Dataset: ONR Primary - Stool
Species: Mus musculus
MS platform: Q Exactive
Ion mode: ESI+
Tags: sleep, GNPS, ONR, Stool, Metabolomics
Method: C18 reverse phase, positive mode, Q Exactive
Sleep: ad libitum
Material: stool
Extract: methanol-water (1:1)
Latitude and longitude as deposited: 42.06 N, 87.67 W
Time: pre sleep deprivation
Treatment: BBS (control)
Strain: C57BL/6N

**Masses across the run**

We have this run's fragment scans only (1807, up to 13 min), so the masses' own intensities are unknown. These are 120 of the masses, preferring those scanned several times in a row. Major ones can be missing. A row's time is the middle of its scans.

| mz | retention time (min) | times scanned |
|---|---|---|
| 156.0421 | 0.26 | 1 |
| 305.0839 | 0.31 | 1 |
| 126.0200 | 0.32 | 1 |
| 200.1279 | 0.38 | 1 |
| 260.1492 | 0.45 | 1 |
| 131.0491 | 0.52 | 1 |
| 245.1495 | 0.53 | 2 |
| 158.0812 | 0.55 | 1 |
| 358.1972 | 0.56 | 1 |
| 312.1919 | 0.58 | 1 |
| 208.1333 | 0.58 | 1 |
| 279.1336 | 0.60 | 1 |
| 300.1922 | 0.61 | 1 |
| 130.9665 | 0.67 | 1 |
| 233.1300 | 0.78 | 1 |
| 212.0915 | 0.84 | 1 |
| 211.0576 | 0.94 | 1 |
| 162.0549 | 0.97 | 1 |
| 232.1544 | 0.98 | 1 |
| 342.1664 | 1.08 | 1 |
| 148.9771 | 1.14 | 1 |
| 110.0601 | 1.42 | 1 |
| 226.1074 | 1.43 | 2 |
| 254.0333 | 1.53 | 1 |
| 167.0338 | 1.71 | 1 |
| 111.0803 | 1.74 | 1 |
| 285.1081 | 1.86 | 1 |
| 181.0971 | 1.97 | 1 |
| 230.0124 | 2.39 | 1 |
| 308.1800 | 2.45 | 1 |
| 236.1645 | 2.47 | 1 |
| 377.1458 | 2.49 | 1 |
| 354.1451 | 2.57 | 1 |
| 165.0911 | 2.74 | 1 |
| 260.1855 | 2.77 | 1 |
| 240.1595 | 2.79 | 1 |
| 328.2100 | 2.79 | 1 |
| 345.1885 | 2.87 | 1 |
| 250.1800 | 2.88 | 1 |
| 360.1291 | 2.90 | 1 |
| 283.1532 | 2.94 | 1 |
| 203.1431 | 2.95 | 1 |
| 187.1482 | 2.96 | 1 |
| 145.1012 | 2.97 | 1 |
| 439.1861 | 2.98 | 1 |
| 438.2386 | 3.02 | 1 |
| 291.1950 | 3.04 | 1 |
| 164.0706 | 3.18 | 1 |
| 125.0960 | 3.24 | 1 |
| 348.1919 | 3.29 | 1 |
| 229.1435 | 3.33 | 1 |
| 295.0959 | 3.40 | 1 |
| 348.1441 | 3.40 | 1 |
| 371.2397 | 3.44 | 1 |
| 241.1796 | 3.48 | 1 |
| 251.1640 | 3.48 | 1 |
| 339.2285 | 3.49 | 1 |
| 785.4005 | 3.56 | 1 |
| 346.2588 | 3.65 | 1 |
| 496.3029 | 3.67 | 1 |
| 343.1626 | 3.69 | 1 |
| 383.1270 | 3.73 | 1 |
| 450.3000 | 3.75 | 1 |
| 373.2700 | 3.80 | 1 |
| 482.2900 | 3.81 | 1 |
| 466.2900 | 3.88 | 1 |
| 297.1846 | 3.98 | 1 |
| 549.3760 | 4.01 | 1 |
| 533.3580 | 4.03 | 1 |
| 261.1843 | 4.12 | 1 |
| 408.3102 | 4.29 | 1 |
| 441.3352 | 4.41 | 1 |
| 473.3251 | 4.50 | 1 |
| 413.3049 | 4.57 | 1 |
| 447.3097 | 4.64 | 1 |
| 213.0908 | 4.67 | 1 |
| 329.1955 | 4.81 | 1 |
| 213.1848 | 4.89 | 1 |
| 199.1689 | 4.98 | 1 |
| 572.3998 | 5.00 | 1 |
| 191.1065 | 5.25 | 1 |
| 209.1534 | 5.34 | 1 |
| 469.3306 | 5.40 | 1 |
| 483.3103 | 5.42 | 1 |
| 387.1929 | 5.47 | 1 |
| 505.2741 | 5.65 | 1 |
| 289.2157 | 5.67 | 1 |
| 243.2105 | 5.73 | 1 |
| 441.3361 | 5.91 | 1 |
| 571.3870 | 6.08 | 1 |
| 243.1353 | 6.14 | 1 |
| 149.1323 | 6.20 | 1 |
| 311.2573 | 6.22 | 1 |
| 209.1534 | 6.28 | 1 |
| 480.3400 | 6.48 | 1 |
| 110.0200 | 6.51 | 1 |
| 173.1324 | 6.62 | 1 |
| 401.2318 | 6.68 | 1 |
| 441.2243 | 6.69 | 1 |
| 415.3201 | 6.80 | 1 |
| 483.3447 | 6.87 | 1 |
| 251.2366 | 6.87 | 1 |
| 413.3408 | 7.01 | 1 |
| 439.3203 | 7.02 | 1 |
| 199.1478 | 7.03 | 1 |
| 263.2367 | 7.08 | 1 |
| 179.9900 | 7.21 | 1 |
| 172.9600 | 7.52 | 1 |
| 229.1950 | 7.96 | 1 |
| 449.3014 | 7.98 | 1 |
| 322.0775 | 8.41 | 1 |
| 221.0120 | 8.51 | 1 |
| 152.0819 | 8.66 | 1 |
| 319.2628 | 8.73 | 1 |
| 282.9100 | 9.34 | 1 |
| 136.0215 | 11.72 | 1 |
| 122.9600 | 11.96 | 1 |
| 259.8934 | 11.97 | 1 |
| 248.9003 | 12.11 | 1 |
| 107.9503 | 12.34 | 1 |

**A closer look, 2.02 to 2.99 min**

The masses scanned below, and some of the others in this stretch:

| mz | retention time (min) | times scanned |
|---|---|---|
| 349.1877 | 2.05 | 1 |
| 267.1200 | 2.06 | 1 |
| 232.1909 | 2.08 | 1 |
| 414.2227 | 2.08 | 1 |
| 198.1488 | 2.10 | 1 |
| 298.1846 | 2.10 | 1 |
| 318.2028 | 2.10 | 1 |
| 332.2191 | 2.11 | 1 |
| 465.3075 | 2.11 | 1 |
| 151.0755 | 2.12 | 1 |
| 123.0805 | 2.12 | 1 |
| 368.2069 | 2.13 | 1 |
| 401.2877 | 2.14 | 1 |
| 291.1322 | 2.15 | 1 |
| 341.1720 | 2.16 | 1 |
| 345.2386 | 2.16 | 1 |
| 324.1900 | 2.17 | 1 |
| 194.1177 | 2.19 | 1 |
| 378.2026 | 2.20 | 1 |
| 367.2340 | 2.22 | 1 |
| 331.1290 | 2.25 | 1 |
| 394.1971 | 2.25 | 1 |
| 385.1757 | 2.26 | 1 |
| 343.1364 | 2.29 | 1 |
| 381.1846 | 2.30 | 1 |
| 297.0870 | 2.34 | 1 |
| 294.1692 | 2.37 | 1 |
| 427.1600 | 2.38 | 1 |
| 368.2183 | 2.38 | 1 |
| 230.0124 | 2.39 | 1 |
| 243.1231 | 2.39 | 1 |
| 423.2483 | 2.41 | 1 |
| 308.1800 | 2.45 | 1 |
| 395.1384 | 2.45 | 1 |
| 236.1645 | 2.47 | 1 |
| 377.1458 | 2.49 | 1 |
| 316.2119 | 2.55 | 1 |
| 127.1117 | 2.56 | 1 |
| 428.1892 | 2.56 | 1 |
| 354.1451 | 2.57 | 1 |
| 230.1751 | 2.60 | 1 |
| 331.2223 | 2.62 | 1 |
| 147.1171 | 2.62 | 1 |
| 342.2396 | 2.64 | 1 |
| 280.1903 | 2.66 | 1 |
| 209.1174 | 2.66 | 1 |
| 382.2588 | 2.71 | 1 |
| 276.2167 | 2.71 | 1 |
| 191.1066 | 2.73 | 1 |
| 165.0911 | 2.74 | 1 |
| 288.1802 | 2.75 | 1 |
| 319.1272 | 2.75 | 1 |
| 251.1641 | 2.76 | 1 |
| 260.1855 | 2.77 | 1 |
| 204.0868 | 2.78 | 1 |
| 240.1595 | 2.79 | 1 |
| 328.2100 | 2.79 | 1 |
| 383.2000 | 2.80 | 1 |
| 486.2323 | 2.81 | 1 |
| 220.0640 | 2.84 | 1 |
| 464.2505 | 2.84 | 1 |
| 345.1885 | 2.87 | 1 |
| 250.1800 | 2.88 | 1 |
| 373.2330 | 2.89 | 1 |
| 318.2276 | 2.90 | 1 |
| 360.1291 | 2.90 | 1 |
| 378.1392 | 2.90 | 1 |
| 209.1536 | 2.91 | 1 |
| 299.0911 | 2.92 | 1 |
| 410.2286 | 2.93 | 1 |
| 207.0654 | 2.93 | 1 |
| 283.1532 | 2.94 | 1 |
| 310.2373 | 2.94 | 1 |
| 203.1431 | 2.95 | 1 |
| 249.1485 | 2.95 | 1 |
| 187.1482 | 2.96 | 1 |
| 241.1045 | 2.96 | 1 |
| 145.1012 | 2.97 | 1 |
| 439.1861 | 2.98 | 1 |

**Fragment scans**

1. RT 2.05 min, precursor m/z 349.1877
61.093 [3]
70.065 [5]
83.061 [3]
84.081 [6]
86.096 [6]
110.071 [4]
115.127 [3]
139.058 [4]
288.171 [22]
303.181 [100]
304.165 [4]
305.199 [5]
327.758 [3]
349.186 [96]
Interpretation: Small ions: 86.096 C5H12N+, 84.081 C5H10N+. Tentative formulas, best first: C17H25N4O4+ 0.18.

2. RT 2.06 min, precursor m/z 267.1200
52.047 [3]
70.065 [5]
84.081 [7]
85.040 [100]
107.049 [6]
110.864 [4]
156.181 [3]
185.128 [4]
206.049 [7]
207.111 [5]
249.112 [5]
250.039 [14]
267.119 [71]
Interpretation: Small ions: 85.040 C3H5N2O+, 84.081 C5H10N+. Tentative formulas, best first: C10H23N2O2S2+ 0.25; C10H15N6O3+ 0.13.

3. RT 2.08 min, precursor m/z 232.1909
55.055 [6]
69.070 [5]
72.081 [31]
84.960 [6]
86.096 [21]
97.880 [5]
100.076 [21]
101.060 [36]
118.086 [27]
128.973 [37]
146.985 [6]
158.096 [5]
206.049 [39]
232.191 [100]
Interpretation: Best ion formula, uncertain: C12H26NO3+. Estimated probability 0.61.
Assigned peaks:
- 232.191 C12H26NO3+ (precursor)
- 118.086 C5H12NO2+
- 101.060 C5H9O2+
- 100.076 C5H10NO+
- 86.096 C5H12N+
- 72.081 C4H10N+
- 69.070 C5H9+
- 55.055 C4H7+

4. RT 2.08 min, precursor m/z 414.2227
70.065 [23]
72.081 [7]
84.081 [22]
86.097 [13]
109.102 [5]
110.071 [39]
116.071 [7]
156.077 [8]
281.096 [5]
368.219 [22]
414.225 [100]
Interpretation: C19H32N3O7+; most likely C19H31N3O7 as [M+H]+. No structure assigned. Estimated probability 0.76. Class: Carboxylic acids and derivatives. A better scan would help confirm this.
Assigned peaks:
- 414.225 C19H32N3O7+ (precursor)
- 368.219 C18H30N3O5+ (loss of CH2O2)
- 156.077 C6H10N3O2+
- 116.071 C5H10NO2+
- 110.071 C5H8N3+
- 109.102 C8H13+
- 86.097 C5H12N+
- 84.081 C5H10N+
- 72.081 C4H10N+
- 70.065 C4H8N+

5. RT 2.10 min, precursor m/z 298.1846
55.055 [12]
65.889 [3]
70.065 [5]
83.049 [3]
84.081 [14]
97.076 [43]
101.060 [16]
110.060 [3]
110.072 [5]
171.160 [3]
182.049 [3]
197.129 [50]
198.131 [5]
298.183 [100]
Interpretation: Small ions: 171.160 C8H19N4+, 101.060 C5H9O2+, 97.076 C5H9N2+, 84.081 C5H10N+, 83.049 C5H7O+, 70.065 C4H8N+, 55.055 C4H7+. Often a marker: 84.081 (lysine or pipecolate immonium); isomers are possible.

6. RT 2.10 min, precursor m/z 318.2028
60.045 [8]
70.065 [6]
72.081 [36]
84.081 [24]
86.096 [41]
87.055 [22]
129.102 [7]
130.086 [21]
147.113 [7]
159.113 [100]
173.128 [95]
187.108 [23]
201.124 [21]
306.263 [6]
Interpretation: C14H28N3O5+; most likely C14H27N3O5 as [M+H]+. No structure assigned. Estimated probability 0.99. Class: Carboxylic acids and derivatives.
Assigned peaks:
- 201.124 C9H17N2O3+
- 187.108 C8H15N2O3+
- 173.128 C8H17N2O2+
- 159.113 C7H15N2O2+
- 147.113 C6H15N2O2+
- 130.086 C6H12NO2+
- 129.102 C6H13N2O+
- 87.055 C3H7N2O+
- 86.096 C5H12N+
- 84.081 C5H10N+
- 72.081 C4H10N+
- 70.065 C4H8N+
- 60.045 C2H6NO+
Possible structures for C14H27N3O5 [M+H]+ (probability):
- 20% Ser-Val-Ile, CCC(C)C(NC(=O)C(NC(=O)C(N)CO)C(C)C)C(=O)O
- 15% Ser-Val-Leu, CC(C)CC(NC(=O)C(NC(=O)C(N)CO)C(C)C)C(=O)O
- 7% Ser-Leu-Val, CC(C)CC(NC(=O)C(N)CO)C(=O)NC(C(=O)O)C(C)C
- 58% none of these

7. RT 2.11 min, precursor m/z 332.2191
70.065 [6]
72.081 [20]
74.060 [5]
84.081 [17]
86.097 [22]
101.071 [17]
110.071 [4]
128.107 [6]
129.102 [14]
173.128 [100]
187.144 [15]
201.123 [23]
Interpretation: C15H30N3O5+; most likely C15H29N3O5 as [M+H]+. No structure assigned. Estimated probability 0.98.
Assigned peaks:
- 201.123 C9H17N2O3+
- 187.144 C9H19N2O2+
- 173.128 C8H17N2O2+
- 129.102 C6H13N2O+
- 128.107 C7H14NO+
- 110.071 C5H8N3+
- 101.071 C4H9N2O+
- 86.097 C5H12N+
- 84.081 C5H10N+
- 74.060 C3H8NO+
- 72.081 C4H10N+
- 70.065 C4H8N+
Possible structures for C15H29N3O5 [M+H]+ (probability):
- 21% Thr-Val-Leu, CC(C)CC(NC(=O)C(NC(=O)C(N)C(C)O)C(C)C)C(=O)O
- 9% Thr-Val-Ile, CCC(C)C(NC(=O)C(NC(=O)C(N)C(C)O)C(C)C)C(=O)O
- 70% none of these

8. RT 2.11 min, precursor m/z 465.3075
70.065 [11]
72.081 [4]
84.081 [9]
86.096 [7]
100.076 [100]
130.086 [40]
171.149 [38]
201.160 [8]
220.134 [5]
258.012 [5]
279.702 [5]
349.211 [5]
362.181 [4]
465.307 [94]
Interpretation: C24H41N4O5+; most likely C24H40N4O5 as [M+H]+. No structure assigned. Estimated probability 0.75.
Assigned peaks:
- 465.307 C24H41N4O5+ (precursor)
- 349.211 C19H29N2O4+
- 201.160 C10H21N2O2+
- 171.149 C9H19N2O+
- 130.086 C6H12NO2+
- 100.076 C5H10NO+
- 86.096 C5H12N+
- 84.081 C5H10N+
- 72.081 C4H10N+
- 70.065 C4H8N+
Possible structures for C24H40N4O5 [M+H]+ (probability):
- 11% CC(=O)NCCCNCCCCN(CCCNC(=O)C(C)O)C(=O)CCc1ccc(O)cc1 (in silico)
- 89% none of these

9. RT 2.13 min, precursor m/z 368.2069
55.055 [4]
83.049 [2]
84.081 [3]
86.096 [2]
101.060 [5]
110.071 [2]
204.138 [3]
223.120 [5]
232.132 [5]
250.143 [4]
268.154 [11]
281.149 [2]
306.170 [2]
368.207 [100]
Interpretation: Tentative formulas, best first: C19H30NO6+ 0.75. Under C19H30NO6+: fragment formulas: 306.170 C17H24NO4+, 268.154 C14H22NO4+, 250.143 C14H20NO3+, 232.132 C14H18NO2+, 204.138 C13H18NO+, 101.060 C5H9O2+, 83.049 C5H7O+, 55.055 C4H7+.

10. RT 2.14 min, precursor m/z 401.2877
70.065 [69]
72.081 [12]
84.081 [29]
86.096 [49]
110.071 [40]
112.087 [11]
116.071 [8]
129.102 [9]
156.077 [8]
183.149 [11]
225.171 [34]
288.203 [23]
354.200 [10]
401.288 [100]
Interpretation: [M+H]+ of C18H36N6O4; probably isoleucylleucylarginine, CCC(C)C(N)C(=O)NC(CC(C)C)C(=O)NC(CCCN=C(N)N)C(=O)O or a near isomer. Estimated probability 0.89.
Assigned peaks:
- 401.288 C18H37N6O4+ (precursor)
- 288.203 C12H26N5O3+
- 225.171 C11H21N4O+
- 183.149 C10H19N2O+
- 156.077 C6H10N3O2+
- 129.102 C6H13N2O+
- 116.071 C5H10NO2+
- 112.087 C5H10N3+
- 110.071 C5H8N3+
- 86.096 C5H12N+
- 84.081 C5H10N+
- 72.081 C4H10N+
- 70.065 C4H8N+

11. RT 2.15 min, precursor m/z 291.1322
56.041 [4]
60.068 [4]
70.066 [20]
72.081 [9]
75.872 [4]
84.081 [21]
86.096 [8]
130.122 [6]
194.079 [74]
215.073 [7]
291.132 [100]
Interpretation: C13H20N2NaO4+; most likely C13H20N2O4 as [M+Na]+. No structure assigned. Estimated probability 0.70.
Assigned peaks:
- 291.132 C13H20N2NaO4+ (precursor)
- 194.079 C8H13NNaO3+ (loss of C5H7NO)
- 130.122 C7H16NO+
- 86.096 C5H12N+
- 84.081 C5H10N+
- 72.081 C4H10N+
- 70.066 C4H8N+
Possible structures for C13H20N2O4 [M+Na]+ (probability):
- 22% CC(=O)N1CCCC(C(=O)N2CCCC2C(=O)O)C1
- 6% CC(=O)N1CCC(C(=O)N2CCCC2C(=O)O)CC1
- 72% none of these

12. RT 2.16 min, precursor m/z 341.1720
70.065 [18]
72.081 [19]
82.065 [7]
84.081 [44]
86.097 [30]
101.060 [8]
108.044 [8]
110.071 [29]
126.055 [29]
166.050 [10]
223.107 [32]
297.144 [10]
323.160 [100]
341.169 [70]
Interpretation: Tentatively Miridesap, O=C(O)C1CCCN1C(=O)CCCCC(=O)N1CCCC1C(=O)O (C16H24N2O6, [M+H]+). Estimated probability 0.56.
Assigned peaks:
- 341.169 C16H25N2O6+ (precursor)
- 323.160 C16H23N2O5+ (loss of H2O)
- 297.144 C14H21N2O5+ (loss of C2H4O)
- 223.107 C11H15N2O3+
- 166.050 C8H8NO3+
- 126.055 C6H8NO2+
- 108.044 C6H6NO+
- 101.060 C5H9O2+
- 86.097 C5H12N+
- 84.081 C5H10N+
- 82.065 C5H8N+
- 72.081 C4H10N+
- 70.065 C4H8N+
Possible structures for C16H24N2O6 [M+H]+ (probability):
- 56% Miridesap, O=C(O)C1CCCN1C(=O)CCCCC(=O)N1CCCC1C(=O)O
- 44% none of these

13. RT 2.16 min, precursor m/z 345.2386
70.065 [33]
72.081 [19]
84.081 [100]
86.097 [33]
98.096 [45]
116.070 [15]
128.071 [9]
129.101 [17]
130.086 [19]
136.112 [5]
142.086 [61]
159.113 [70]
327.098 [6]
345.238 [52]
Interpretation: Best ion formula, uncertain: C17H33N2O5+. A better scan would help confirm this. Estimated probability 0.70.
Assigned peaks:
- 345.238 C17H33N2O5+ (precursor)
- 159.113 C7H15N2O2+
- 142.086 C7H12NO2+
- 136.112 C9H14N+
- 130.086 C6H12NO2+
- 129.101 C6H13N2O+
- 128.071 C6H10NO2+
- 116.070 C5H10NO2+
- 98.096 C6H12N+
- 86.097 C5H12N+
- 84.081 C5H10N+
- 72.081 C4H10N+
- 70.065 C4H8N+
Possible structures for C17H32N2O5 [M+H]+ (probability):
- 10% NCCCCC(NC(=O)CCCCCCCCCC(=O)O)C(=O)O (in silico)
- 90% none of these

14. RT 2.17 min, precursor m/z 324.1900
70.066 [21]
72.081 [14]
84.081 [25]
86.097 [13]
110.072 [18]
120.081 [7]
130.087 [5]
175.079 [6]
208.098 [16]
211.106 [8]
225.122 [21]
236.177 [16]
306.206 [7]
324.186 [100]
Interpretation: Small ions: 130.087 C6H12NO2+, 120.081 C8H10N+, 86.097 C5H12N+, 84.081 C5H10N+, 72.081 C4H10N+, 70.066 C4H8N+. Often a marker: 120.081 (phenylalanine immonium), 86.097 (leucine or isoleucine immonium), 84.081 (lysine or pipecolate immonium); isomers are possible.

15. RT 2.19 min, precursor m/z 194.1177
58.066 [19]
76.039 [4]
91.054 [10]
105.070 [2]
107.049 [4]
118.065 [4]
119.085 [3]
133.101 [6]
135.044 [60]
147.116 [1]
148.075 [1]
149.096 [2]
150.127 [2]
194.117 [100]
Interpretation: [M]+ of C11H16NO2; a weak lead is (4-carboxyphenyl)methyl-trimethylazanium, C[N+](C)(C)Cc1ccc(C(=O)O)cc1 or something close to it. Estimated probability 0.52.
Assigned peaks:
- 194.117 C11H16NO2+ (precursor)
- 135.044 C8H7O2+ (loss of C3H9N)
- 133.101 C10H13+ (loss of CH3NO2)
- 119.085 C9H11+ (loss of C2H5NO2)
- 118.065 C8H8N+ (loss of C3H8O2)
- 107.049 C7H7O+ (loss of C4H9NO)
- 91.054 C7H7+
- 76.039 C2H6NO2+
- 58.066 C3H8N+
Possible structures for C11H16NO2 [M]+ (probability):
- 48% (4-carboxyphenyl)methyl-trimethylazanium, C[N+](C)(C)Cc1ccc(C(=O)O)cc1
- 6% (3-carboxyphenyl)methyl-trimethylazanium, C[N+](C)(C)Cc1cccc(C(=O)O)c1
- 46% none of these

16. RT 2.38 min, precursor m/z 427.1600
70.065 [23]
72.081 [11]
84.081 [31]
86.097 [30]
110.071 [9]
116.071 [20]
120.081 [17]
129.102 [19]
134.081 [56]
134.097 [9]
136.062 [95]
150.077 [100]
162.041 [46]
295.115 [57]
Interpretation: Small ions: 150.077 C6H8N5+, 136.062 C5H6N5+, 134.097 C9H12N+, 134.081 C5H12NO3+, 129.102 C6H13N2O+, 120.081 C8H10N+, 116.071 C5H10NO2+, 110.071 C5H8N3+, 86.097 C5H12N+, 84.081 C5H10N+, 72.081 C4H10N+, 70.065 C4H8N+. Often a marker: 136.062 (protonated adenine), 120.081 (phenylalanine immonium), 86.097 (leucine or isoleucine immonium); isomers are possible.

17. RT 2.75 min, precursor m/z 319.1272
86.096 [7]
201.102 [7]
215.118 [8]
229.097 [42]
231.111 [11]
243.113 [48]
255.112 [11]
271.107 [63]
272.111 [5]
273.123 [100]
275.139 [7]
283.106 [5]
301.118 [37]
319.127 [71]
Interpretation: C16H19N2O5+; most likely C16H18N2O5 as [M+H]+. No structure assigned. Estimated probability 0.80.
Assigned peaks:
- 319.127 C16H19N2O5+ (precursor)
- 301.118 C16H17N2O4+ (loss of H2O)
- 275.139 C15H19N2O3+ (loss of CO2)
- 273.123 C15H17N2O3+ (loss of CH2O2)
- 271.107 C15H15N2O3+ (loss of CH4O2)
- 255.112 C15H15N2O2+ (loss of CH2O2 + H2O)
- 243.113 C14H15N2O2+ (loss of C2H4O3)
- 229.097 C13H13N2O2+ (loss of C3H6O3)
- 215.118 C13H15N2O+
- 201.102 C12H13N2O+
- 86.096 C5H12N+

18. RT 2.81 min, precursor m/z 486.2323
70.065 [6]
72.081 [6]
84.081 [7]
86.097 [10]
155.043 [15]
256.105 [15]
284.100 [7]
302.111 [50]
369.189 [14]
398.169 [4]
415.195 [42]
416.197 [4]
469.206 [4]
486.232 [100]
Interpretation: C22H33N5NaO6+; most likely C22H33N5O6 as [M+Na]+. No structure assigned. Estimated probability 0.90. Class: Polypeptides. This ion alone may not settle the call.
Assigned peaks:
- 486.232 C22H33N5NaO6+ (precursor)
- 469.206 C22H30N4NaO6+ (loss of NH3)
- 415.195 C19H28N4NaO5+ (loss of C3H5NO)
- 398.169 C19H25N3NaO5+ (loss of C3H8N2O)
- 369.189 C18H26N4NaO3+
- 256.105 C12H15N3NaO2+
- 155.043 C4H8N2NaO3+
- 86.097 C5H12N+
- 84.081 C5H10N+
- 72.081 C4H10N+
- 70.065 C4H8N+

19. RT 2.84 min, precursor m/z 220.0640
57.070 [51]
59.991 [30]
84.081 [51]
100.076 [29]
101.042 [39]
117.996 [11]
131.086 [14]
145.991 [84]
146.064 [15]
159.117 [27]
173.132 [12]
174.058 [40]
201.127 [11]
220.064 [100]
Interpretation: C8H14NO4S+; most likely C8H13NO4S as [M+H]+. No structure assigned. A better scan would help confirm this. Estimated probability 0.91.
Assigned peaks:
- 220.064 C8H14NO4S+ (precursor)
- 174.058 C7H12NO2S+ (loss of CH2O2)
- 146.064 C6H12NOS+ (loss of C2H2O3)
- 145.991 C4H4NO3S+ (loss of C4H10O)
- 117.996 C3H4NO2S+
- 101.042 C5H9S+
- 100.076 C5H10NO+
- 84.081 C5H10N+
- 59.991 CH2NS+
- 57.070 C4H9+

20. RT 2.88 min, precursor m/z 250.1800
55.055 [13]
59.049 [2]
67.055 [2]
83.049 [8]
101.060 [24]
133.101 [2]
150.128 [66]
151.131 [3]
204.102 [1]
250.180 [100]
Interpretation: Ion formula C15H24NO2+; adduct and structure open. Estimated probability 1.00.
Assigned peaks:
- 250.180 C15H24NO2+ (precursor)
- 150.128 C10H16N+
- 101.060 C5H9O2+
- 83.049 C5H7O+
- 55.055 C4H7+

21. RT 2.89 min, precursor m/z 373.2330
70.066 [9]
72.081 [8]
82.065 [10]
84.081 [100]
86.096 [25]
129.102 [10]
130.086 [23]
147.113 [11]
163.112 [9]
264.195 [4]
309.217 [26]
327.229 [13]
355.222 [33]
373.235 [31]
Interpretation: C18H33N2O6+; most likely C18H32N2O6 as [M+H]+. No structure assigned. Estimated probability 0.73.
Assigned peaks:
- 373.235 C18H33N2O6+ (precursor)
- 355.222 C18H31N2O5+ (loss of H2O)
- 327.229 C17H31N2O4+ (loss of CH2O2)
- 309.217 C17H29N2O3+ (loss of CH2O2 + H2O)
- 264.195 C16H26NO2+
- 163.112 C11H15O+
- 147.113 C6H15N2O2+
- 130.086 C6H12NO2+
- 129.102 C6H13N2O+
- 86.096 C5H12N+
- 84.081 C5H10N+
- 82.065 C5H8N+
- 72.081 C4H10N+
- 70.066 C4H8N+

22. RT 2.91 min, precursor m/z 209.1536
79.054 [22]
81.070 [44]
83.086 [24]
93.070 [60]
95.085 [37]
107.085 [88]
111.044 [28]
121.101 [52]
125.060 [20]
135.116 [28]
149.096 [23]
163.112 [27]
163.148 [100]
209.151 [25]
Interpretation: Ion formula C13H21O2+; adduct and structure open. Estimated probability 1.00.
Assigned peaks:
- 163.148 C12H19+ (loss of CH2O2)
- 163.112 C11H15O+ (loss of C2H6O)
- 149.096 C10H13O+ (loss of C3H8O)
- 135.116 C10H15+ (loss of C3H6O2)
- 125.060 C7H9O2+ (loss of C6H12)
- 121.101 C9H13+ (loss of C4H8O2)
- 111.044 C6H7O2+ (loss of C7H14)
- 107.085 C8H11+
- 95.085 C7H11+
- 93.070 C7H9+
- 83.086 C6H11+
- 81.070 C6H9+
- 79.054 C6H7+

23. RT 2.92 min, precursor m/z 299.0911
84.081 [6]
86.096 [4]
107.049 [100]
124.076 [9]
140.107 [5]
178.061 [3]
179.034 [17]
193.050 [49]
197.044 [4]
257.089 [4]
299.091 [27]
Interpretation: Small ions: 124.076 C7H10NO+, 107.049 C7H7O+, 84.081 C5H10N+.

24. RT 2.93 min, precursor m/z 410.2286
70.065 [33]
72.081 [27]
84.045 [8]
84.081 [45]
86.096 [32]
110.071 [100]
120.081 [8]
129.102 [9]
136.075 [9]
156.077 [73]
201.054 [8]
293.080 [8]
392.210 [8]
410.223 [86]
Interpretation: Small ions: 156.077 C6H10N3O2+, 129.102 C6H13N2O+, 120.081 C8H10N+, 110.071 C5H8N3+, 86.096 C5H12N+, 84.081 C5H10N+, 84.045 C4H6NO+, 72.081 C4H10N+, 70.065 C4H8N+. Often a marker: 110.071 (histidine immonium), 86.096 (leucine or isoleucine immonium), 84.081 (lysine or pipecolate immonium); isomers are possible. Tentative formulas, best first: C20H32N3O6+ 0.27.

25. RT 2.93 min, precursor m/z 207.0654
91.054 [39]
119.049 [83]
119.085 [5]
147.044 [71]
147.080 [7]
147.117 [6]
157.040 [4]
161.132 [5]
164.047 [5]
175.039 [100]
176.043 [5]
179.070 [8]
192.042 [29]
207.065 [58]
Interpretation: C11H12O5, seen as [M+H-H2O]+. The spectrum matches Sinapic acid, COc1cc(C=CC(=O)O)cc(OC)c1O (MSI level 2).
Assigned peaks:
- 207.065 C11H11O4+ (precursor)
- 192.042 C10H8O4+•
- 179.070 C10H11O3+ (loss of CO)
- 175.039 C10H7O3+ (loss of CH4O)
- 147.044 C9H7O2+ coumaroyl acylium
- 119.049 C8H7O+ (loss of C3H4O3)
- 91.054 C7H7+ benzyl/tropylium

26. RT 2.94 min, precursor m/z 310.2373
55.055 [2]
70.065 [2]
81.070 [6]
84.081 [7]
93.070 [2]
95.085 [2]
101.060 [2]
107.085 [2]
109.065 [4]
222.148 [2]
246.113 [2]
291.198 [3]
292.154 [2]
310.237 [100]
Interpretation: Ion formula C18H32NO3+; adduct and structure open. Estimated probability 1.00.
Assigned peaks:
- 310.237 C18H32NO3+ (precursor)
- 222.148 C13H20NO2+ (loss of C5H12O)
- 109.065 C7H9O+
- 107.085 C8H11+
- 101.060 C5H9O2+
- 95.085 C7H11+
- 93.070 C7H9+
- 84.081 C5H10N+
- 81.070 C6H9+
- 70.065 C4H8N+
- 55.055 C4H7+

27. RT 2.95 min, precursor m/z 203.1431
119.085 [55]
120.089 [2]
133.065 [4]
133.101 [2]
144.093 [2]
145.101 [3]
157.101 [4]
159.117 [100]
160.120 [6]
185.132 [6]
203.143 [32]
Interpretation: Ion formula C14H19O+; adduct and structure open. Estimated probability 0.99.
Assigned peaks:
- 203.143 C14H19O+ (precursor)
- 185.132 C14H17+ (loss of H2O)
- 159.117 C12H15+ (loss of C2H4O)
- 157.101 C12H13+ (loss of C2H6O)
- 133.065 C9H9O+ (loss of C5H10)
- 119.085 C9H11+ (loss of C5H8O)

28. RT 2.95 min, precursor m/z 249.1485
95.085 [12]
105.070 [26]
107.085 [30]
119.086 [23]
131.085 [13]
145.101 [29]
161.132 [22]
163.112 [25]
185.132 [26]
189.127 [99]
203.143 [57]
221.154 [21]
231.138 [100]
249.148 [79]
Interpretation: Ion formula C15H21O3+; adduct and structure open. Estimated probability 1.00.
Assigned peaks:
- 249.148 C15H21O3+ (precursor)
- 231.138 C15H19O2+ (loss of H2O)
- 221.154 C14H21O2+ (loss of CO)
- 203.143 C14H19O+ (loss of CH2O2)
- 189.127 C13H17O+ (loss of C2H4O2)
- 185.132 C14H17+ (loss of CH2O2 + H2O)
- 163.112 C11H15O+ (loss of C4H6O2)
- 161.132 C12H17+ (loss of C3H4O3)
- 145.101 C11H13+
- 131.085 C10H11+
- 119.086 C9H11+
- 107.085 C8H11+
- 105.070 C8H9+
- 95.085 C7H11+

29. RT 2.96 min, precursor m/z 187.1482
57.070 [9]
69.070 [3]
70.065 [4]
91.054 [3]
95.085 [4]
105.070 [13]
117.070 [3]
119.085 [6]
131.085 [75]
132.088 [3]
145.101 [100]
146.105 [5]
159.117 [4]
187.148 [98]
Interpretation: Ion formula C14H19+; adduct and structure open. Estimated probability 1.00.
Assigned peaks:
- 187.148 C14H19+ (precursor)
- 159.117 C12H15+ (loss of C2H4)
- 145.101 C11H13+ (loss of C3H6)
- 131.085 C10H11+ (loss of C4H8)
- 119.085 C9H11+ (loss of C5H8)
- 105.070 C8H9+ (loss of C6H10)
- 95.085 C7H11+ (loss of C7H8)
- 57.070 C4H9+

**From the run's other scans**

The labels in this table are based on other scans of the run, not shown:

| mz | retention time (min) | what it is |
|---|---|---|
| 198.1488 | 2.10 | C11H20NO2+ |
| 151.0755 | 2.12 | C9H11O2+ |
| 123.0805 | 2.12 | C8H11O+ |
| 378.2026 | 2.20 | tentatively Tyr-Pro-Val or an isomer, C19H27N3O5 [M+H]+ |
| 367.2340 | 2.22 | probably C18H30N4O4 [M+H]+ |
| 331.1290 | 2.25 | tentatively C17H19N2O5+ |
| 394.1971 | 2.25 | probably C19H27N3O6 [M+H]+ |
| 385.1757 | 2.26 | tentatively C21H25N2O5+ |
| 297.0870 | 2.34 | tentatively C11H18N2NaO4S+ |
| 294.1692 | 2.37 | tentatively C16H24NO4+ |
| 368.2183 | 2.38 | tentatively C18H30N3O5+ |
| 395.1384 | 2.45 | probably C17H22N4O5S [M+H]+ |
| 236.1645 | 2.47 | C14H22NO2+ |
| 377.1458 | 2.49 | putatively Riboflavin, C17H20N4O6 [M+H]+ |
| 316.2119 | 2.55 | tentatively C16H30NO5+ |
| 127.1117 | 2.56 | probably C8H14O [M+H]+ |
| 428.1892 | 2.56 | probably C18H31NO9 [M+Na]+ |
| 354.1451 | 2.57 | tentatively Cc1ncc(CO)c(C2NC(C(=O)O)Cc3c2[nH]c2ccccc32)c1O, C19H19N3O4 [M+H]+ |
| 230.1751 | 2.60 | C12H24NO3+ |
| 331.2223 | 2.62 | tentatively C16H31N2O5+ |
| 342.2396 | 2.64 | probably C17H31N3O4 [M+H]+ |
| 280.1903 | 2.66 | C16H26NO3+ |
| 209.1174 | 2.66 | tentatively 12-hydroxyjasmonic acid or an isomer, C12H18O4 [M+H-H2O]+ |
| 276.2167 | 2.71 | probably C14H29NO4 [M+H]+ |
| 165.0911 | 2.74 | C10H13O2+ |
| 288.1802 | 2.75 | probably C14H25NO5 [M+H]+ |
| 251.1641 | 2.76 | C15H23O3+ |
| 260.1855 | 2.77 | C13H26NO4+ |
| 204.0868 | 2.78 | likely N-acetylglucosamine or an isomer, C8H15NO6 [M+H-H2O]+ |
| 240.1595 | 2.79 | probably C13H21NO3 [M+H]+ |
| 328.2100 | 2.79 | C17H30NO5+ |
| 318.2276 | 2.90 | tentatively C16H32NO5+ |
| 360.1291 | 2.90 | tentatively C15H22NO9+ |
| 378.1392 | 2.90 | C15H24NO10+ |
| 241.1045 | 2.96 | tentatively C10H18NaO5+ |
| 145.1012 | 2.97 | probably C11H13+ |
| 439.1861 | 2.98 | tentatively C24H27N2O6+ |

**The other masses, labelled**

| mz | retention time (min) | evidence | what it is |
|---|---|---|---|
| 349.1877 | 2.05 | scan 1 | unlabelled |
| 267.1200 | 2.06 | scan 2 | unlabelled |
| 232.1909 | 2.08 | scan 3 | tentatively C12H26NO3+ |
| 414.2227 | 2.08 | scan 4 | probably C19H31N3O7 [M+H]+ |
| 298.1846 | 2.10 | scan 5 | unlabelled |
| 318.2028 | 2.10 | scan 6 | probably C14H27N3O5 [M+H]+ |
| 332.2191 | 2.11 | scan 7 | probably C15H29N3O5 [M+H]+ |
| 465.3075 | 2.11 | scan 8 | probably C24H40N4O5 [M+H]+ |
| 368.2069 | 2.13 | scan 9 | unlabelled |
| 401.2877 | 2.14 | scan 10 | likely isoleucylleucylarginine or an isomer, C18H36N6O4 [M+H]+ |
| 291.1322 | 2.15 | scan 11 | probably C13H20N2O4 [M+Na]+ |
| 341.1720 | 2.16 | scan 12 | tentatively Miridesap, C16H24N2O6 [M+H]+ |
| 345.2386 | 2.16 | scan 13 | tentatively C17H33N2O5+ |
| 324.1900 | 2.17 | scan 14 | unlabelled |
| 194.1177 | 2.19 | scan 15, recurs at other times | tentatively (4-carboxyphenyl)methyl-trimethylazanium or an isomer, C11H16NO2 [M]+, usually a lab contaminant (perhaps background, or a peak's tail) |
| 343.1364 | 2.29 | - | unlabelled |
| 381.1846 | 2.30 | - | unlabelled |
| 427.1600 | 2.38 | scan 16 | unlabelled |
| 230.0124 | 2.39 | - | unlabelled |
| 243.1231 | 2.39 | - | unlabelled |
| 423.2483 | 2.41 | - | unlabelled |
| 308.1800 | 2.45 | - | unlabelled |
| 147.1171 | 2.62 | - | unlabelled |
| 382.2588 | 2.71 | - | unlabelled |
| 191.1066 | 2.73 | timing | probably [M+H-2H2O]+ of the molecule that gives 209.1174 (tentatively 12-hydroxyjasmonic acid or an isomer) |
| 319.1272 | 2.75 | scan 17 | probably C16H18N2O5 [M+H]+ |
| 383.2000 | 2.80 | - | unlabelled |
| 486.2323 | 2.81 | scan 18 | probably C22H33N5O6 [M+Na]+ |
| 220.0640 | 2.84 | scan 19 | probably C8H13NO4S [M+H]+ |
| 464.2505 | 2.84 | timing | probably [M+H]+ of the molecule that gives 486.2323 (C22H33N5O6) |
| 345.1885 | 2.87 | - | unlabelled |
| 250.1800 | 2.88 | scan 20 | C15H24NO2+ |
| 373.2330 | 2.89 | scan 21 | probably C18H32N2O6 [M+H]+ |
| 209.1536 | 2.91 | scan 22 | C13H21O2+ |
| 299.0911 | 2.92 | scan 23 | unlabelled |
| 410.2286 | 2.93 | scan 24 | unlabelled |
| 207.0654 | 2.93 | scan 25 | putatively Sinapic acid, C11H12O5 [M+H-H2O]+ |
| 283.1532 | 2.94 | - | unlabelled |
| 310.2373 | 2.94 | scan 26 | C18H32NO3+ |
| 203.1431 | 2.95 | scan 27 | C14H19O+ |
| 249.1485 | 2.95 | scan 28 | C15H21O3+ |
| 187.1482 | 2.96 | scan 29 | C14H19+ |

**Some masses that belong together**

- At 2.66 min, 2 masses probably come from one molecule, tentatively 12-hydroxyjasmonic acid or an isomer (C12H18O4): 209.1174 [M+H-H2O]+ and 191.1066 [M+H-2H2O]+.
- At 2.81 min, 2 masses probably come from one molecule, C22H33N5O6: 486.2323 [M+Na]+ and 464.2505 [M+H]+.